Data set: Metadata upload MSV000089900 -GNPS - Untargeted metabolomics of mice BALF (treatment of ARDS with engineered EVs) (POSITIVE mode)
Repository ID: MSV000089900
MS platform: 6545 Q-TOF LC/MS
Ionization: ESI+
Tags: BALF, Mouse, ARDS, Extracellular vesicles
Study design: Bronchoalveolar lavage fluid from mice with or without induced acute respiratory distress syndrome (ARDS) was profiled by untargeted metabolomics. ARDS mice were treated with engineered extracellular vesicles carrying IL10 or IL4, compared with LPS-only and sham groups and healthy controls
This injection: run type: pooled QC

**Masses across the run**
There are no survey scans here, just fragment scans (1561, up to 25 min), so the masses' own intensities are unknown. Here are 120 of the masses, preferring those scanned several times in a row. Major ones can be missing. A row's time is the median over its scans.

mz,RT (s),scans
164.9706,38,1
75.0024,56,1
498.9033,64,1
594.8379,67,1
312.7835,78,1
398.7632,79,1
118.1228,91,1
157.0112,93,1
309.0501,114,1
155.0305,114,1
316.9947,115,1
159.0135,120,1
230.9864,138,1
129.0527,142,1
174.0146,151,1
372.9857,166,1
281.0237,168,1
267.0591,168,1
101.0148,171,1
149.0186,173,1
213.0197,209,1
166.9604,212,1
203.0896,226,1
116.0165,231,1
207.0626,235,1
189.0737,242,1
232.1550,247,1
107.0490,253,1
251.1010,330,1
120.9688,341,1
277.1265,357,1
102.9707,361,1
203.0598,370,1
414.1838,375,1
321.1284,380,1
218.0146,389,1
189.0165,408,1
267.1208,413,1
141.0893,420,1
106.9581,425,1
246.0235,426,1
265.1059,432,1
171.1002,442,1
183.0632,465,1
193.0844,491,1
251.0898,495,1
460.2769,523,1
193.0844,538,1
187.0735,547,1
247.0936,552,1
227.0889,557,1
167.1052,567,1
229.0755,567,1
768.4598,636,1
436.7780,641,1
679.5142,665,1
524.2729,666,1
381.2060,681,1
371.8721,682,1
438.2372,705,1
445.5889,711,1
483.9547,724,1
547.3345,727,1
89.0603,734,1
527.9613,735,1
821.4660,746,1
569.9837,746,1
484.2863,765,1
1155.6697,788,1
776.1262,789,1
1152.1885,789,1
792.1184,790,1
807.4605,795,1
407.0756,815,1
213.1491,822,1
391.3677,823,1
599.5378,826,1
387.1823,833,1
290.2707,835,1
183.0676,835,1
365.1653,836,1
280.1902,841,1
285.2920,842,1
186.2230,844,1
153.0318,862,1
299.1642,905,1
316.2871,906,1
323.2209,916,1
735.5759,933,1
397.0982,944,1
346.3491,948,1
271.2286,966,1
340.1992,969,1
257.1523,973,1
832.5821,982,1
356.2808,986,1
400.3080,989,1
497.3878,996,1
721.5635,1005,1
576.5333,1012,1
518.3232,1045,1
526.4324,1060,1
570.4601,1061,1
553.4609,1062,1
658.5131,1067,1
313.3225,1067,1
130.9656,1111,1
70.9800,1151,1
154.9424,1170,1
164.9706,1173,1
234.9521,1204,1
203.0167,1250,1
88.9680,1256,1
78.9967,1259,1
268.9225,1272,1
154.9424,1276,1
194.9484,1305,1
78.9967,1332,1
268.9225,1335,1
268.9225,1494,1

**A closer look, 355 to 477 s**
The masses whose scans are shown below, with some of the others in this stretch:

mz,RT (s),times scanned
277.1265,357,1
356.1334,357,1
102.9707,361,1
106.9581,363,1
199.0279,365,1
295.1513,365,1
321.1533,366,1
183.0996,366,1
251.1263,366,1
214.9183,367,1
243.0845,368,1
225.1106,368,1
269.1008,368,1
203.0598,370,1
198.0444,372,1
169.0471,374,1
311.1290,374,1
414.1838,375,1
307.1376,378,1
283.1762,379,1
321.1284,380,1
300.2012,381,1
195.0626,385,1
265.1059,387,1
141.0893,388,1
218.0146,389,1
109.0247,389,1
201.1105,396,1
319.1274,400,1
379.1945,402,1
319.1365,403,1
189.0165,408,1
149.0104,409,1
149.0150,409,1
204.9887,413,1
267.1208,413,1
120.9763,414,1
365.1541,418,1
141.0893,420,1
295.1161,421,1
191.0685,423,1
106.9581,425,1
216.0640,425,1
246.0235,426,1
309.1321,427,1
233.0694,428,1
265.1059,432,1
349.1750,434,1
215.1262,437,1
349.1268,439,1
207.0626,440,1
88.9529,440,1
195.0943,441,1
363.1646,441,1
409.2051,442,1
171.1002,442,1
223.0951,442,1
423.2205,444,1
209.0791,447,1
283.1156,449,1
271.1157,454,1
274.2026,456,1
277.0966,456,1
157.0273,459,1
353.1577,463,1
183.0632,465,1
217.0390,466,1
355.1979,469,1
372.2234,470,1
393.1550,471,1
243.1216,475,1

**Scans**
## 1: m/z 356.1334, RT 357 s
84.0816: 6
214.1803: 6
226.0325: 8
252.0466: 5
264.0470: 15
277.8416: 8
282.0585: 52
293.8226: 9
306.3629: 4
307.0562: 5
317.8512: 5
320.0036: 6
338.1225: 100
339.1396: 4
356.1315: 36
Mass differences fit H2O to 338.1225. Ranked ion formulas (unconfirmed): C20H22NO3S+, score 0.58; C14H23NNaO8+, score 0.19. If right, neutral C20H21NO3S, [M+H]+. If C20H22NO3S+: fragment formulas: 338.1225 C20H20NO2S+, 282.0585 C16H12NO2S+, 252.0466 C15H10NOS+, 226.0325 C13H8NOS+, 84.0816 C5H10N+. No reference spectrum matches.

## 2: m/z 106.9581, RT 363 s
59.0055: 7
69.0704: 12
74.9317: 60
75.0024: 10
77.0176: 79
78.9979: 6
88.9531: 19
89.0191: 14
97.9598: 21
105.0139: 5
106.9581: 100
Mass differences fit CH4O to 74.9317. Formula: undetermined. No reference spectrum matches.

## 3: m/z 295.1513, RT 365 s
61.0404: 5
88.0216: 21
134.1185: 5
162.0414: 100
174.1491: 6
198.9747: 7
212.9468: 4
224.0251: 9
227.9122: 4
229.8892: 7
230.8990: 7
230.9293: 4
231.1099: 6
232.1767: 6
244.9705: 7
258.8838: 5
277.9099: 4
Ranked ion formulas (unconfirmed): C12H27N2O2S2+, score 0.11. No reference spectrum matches.

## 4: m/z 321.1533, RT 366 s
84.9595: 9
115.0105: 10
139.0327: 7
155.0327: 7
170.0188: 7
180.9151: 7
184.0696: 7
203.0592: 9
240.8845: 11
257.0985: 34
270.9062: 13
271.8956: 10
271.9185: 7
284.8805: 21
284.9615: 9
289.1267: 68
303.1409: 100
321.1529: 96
Mass differences fit H2O to 303.1409, CH4O to 289.1267. Formula: undetermined. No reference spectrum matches.

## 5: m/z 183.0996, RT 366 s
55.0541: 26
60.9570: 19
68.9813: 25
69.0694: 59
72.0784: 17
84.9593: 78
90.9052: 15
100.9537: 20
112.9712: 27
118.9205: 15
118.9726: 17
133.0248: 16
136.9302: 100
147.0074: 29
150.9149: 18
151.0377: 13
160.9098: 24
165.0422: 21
Formula: undetermined. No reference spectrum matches.

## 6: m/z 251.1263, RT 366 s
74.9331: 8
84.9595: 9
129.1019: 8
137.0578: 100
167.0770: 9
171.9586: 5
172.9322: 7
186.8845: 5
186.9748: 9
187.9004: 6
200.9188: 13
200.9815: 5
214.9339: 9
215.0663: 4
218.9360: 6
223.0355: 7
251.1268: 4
Tentative composition C12H20NaO4+. Confidence 0.53.
Annotated peaks:
  137.0578: C6H10NaO2+
  251.1268: C12H20NaO4+ precursor

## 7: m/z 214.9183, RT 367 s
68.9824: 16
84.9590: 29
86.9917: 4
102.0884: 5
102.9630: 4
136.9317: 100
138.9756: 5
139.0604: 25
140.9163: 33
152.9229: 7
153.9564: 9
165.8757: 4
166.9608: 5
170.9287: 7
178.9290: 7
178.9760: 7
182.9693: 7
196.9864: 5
Reads as inorganic or metal-containing ion. Confidence 0.80.

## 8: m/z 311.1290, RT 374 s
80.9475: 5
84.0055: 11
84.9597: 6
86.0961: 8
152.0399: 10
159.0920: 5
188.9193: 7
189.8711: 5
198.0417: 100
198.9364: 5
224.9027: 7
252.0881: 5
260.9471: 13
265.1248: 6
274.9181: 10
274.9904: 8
Formula: undetermined. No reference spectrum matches.

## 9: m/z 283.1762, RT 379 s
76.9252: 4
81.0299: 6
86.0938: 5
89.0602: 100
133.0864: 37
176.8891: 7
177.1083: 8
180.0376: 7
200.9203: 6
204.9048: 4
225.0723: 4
[M+H]+ of C12H26O7; a weak lead is Hexaethylene glycol, OCCOCCOCCOCCOCCOCCO or something close to it. Confidence 0.56. Class: Organooxygen compounds. A better scan would help confirm this.
Ranked candidates for C12H26O7 [M+H]+:
  Hexaethylene glycol, OCCOCCOCCOCCOCCOCCO: 24%
  other: 76%
Annotated peaks:
  89.0602: C4H9O2+
  133.0864: C6H13O3+

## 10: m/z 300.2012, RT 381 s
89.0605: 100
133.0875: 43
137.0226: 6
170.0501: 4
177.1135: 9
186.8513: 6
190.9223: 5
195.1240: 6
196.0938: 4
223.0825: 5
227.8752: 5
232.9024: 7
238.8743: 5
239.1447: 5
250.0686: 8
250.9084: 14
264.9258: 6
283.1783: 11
Appears at about the same time as scan 9, and together they fit one molecule, C12H26O7, as [M+H]+ there and [M+NH4]+ here. [M+NH4]+ of C12H26O7; best candidate, uncertain: Hexaethylene glycol, OCCOCCOCCOCCOCCOCCO. Confidence 0.56.
Ranked candidates for C12H26O7 [M+NH4]+:
  Hexaethylene glycol, OCCOCCOCCOCCOCCOCCO: 56%
  other: 44%
Annotated peaks:
  89.0605: C4H9O2+
  195.1240: C8H19O5+

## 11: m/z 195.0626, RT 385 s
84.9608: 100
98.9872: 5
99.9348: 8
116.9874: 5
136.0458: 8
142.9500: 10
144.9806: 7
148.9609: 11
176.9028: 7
Tentative composition C8H12NaO4+. This spectrum alone may not be enough to confirm it. Much of the strong signal is not assigned to this ion.

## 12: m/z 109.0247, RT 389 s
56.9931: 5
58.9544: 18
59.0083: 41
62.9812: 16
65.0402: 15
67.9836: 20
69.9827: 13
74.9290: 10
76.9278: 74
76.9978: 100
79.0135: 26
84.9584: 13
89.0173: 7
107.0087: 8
Mass differences fit CH2O to 79.0135, CH4O to 76.9978. Formula: undetermined. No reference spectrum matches.

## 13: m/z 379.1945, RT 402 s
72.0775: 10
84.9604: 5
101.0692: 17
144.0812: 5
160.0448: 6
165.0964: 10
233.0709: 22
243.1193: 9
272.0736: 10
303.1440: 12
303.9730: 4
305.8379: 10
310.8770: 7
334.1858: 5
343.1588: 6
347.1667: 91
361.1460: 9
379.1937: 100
Tentative composition C22H24FN4O+. Confidence 0.55.
Annotated peaks:
  165.0964: C10H12FN+•
  233.0709: C15H9N2O+
  243.1193: C16H16FO+
  303.1440: C21H18FN+•
  347.1667: C21H20FN4+ (loss of CH4O)
  379.1937: C22H24FN4O+ precursor

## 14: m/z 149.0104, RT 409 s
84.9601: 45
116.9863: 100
Reads as inorganic or metal-containing ion. Confidence 0.80.

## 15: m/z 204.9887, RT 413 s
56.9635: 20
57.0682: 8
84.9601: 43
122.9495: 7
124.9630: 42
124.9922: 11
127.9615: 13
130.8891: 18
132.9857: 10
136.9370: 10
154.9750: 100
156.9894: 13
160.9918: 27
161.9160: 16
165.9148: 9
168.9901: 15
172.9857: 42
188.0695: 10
Reads as inorganic or metal-containing ion. A better scan would help confirm this. Confidence 0.75.

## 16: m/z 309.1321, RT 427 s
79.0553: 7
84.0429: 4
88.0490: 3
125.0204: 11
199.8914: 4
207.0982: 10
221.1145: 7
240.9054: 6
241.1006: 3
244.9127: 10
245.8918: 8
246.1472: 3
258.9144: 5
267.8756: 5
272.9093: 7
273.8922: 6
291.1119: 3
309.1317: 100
Tentative composition C14H22NaO6+.

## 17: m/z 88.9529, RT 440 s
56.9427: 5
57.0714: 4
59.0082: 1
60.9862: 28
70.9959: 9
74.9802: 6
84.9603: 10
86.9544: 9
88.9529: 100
Reads as inorganic or metal-containing ion. Confidence 0.80.

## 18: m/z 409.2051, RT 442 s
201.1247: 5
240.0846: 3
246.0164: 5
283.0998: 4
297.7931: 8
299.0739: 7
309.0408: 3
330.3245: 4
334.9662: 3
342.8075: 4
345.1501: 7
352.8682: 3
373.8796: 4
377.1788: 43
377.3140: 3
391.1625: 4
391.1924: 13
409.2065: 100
Tentative composition C23H26FN4O2+. Confidence 0.55.
Annotated peaks:
  283.0998: C15H12FN4O+
  345.1501: C21H18FN4+
  377.1788: C22H22FN4O+ (loss of CH4O)
  391.1924: C23H24FN4O+ (loss of H2O)
  409.2065: C23H26FN4O2+ precursor

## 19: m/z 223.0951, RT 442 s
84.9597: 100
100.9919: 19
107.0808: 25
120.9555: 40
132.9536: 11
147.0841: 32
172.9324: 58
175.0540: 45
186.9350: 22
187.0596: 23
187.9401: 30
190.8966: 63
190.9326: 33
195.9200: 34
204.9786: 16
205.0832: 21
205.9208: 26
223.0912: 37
Mass differences fit H2O to 205.0832. Formula: undetermined. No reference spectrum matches.

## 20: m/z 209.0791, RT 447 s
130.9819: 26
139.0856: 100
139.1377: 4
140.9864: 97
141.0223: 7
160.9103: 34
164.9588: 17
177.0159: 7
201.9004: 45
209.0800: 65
Tentative composition C9H14NaO4+. This ion alone may not settle the call. Much of the strong signal is not assigned to this ion.

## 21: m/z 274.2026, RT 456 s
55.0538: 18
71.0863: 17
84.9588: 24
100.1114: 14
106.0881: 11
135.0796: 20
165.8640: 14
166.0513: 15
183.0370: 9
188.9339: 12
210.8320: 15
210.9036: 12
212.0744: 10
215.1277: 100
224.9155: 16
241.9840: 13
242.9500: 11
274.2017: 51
Tentative composition C14H28NO4+. Confidence 0.53.
Annotated peaks:
  55.0538: C4H7+
  71.0863: C5H11+
  100.1114: C6H14N+
  135.0796: C9H11O+
  215.1277: C11H19O4+ (loss of C3H9N)
  274.2017: C14H28NO4+ precursor

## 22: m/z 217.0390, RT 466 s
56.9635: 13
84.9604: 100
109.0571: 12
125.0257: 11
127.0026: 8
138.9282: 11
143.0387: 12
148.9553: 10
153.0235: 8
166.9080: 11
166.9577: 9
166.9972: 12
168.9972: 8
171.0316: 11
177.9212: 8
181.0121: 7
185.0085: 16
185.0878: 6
Mass differences fit C2H2O3 to 143.0387. Formula: undetermined. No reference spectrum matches.

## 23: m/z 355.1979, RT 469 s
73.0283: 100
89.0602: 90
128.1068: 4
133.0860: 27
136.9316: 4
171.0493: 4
Likely formula C15H30O9 ([M+H]+, ion C15H31O9+). Confidence 0.95. Class: Carboxylic acids and derivatives.
Ranked candidates for C15H30O9 [M+H]+:
  O=COCCOCCOCCOCCOCCOCCOCCO (in silico): 22%
  other: 78%
Annotated peaks:
  73.0283: C3H5O2+
  89.0602: C4H9O2+
  133.0860: C6H13O3+
  171.0493: C4H11O7+

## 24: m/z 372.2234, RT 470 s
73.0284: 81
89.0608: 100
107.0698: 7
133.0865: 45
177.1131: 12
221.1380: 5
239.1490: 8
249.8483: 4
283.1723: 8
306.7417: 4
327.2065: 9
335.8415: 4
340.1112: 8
Comes out with scan 23, and together they fit one molecule, C15H30O9, as [M+H]+ there and [M+NH4]+ here. That would make the ion C15H34NO9+.
Ranked candidates for C15H30O9 [M+NH4]+:
  O=COCCOCCOCCOCCOCCOCCOCCO (in silico): 22%
  O=C(O)CCOCCOCCOCCOCCOCCOCCO: 5%
  other: 73%
Annotated peaks:
  73.0284: C3H5O2+
  89.0608: C4H9O2+
  107.0698: C4H11O3+
  133.0865: C6H13O3+
  177.1131: C8H17O4+
  221.1380: C10H21O5+
  239.1490: C10H23O6+

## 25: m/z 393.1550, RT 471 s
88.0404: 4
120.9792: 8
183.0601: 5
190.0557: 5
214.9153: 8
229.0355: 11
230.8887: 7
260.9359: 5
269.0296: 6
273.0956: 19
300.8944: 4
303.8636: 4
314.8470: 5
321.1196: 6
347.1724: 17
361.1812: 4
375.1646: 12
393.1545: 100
Comes out with scan 23, and the two masses fit one molecule, C15H30O9, as [M+H]+ there and [M+K]+ here. That would make the ion C15H30KO9+.

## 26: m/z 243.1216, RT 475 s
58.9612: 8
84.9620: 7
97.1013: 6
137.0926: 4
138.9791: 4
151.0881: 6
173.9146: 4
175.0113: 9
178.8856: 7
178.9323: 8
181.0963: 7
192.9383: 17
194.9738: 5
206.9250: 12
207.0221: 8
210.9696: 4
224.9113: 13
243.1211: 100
Formula: undetermined. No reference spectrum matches.

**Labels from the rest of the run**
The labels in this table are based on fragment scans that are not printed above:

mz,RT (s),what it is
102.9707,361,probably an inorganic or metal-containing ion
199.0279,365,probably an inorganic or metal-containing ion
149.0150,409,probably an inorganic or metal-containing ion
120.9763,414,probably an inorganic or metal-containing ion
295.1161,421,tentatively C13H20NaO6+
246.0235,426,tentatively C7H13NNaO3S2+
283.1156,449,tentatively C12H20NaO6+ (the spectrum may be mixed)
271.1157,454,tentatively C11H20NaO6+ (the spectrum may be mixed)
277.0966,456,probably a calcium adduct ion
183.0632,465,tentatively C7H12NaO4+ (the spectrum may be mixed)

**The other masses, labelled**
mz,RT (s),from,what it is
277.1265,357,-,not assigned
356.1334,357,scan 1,not assigned
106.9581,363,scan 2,not assigned
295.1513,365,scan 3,not assigned
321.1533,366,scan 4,not assigned
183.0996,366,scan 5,not assigned
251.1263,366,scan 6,tentatively C12H20NaO4+
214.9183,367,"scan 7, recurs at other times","probably an inorganic or metal-containing ion (perhaps background, or a peak's tail)"
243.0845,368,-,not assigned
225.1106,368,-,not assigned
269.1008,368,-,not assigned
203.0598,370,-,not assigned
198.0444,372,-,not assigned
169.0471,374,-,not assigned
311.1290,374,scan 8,not assigned
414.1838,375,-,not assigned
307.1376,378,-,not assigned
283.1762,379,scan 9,"tentatively Hexaethylene glycol or an isomer, C12H26O7 [M+H]+, usually a lab contaminant"
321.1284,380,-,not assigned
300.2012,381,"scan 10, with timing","probably [M+NH4]+ of the molecule that gives 283.1762 (tentatively Hexaethylene glycol or an isomer), usually a lab contaminant"
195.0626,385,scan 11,tentatively C8H12NaO4+ (the spectrum may be mixed)
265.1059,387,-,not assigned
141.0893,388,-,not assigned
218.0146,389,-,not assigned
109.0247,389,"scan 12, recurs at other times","not assigned (perhaps background, or a peak's tail)"
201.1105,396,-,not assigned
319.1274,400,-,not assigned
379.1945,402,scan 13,tentatively C22H24FN4O+
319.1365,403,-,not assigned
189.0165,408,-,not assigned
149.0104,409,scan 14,probably an inorganic or metal-containing ion
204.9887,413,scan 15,probably an inorganic or metal-containing ion
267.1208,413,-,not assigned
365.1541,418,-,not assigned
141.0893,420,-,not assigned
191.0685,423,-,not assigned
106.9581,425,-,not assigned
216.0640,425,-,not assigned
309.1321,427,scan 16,tentatively C14H22NaO6+
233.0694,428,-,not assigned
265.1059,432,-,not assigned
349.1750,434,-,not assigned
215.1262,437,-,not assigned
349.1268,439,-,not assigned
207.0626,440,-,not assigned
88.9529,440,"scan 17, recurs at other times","probably an inorganic or metal-containing ion (perhaps background, or a peak's tail)"
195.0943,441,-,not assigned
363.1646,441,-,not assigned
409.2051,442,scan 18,tentatively C23H26FN4O2+
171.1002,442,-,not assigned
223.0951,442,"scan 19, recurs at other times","not assigned (perhaps background, or a peak's tail)"
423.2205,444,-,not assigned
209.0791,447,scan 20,tentatively C9H14NaO4+ (the spectrum may be mixed)
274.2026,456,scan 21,tentatively C14H28NO4+
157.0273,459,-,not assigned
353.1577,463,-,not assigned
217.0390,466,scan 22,not assigned
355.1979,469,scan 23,probably C15H30O9 [M+H]+
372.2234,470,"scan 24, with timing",probably [M+NH4]+ of the molecule that gives 355.1979 (C15H30O9)
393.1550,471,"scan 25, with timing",probably [M+K]+ of the molecule that gives 355.1979 (C15H30O9)
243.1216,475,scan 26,not assigned

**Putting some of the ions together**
- At 379 s, 2 masses probably come from one molecule, tentatively Hexaethylene glycol or an isomer (C12H26O7), usually a lab contaminant: 283.1762 [M+H]+ and 300.2012 [M+NH4]+.
- At 469 s, 3 masses probably come from one molecule, C15H30O9: 355.1979 [M+H]+, 372.2234 [M+NH4]+ and 393.1550 [M+K]+.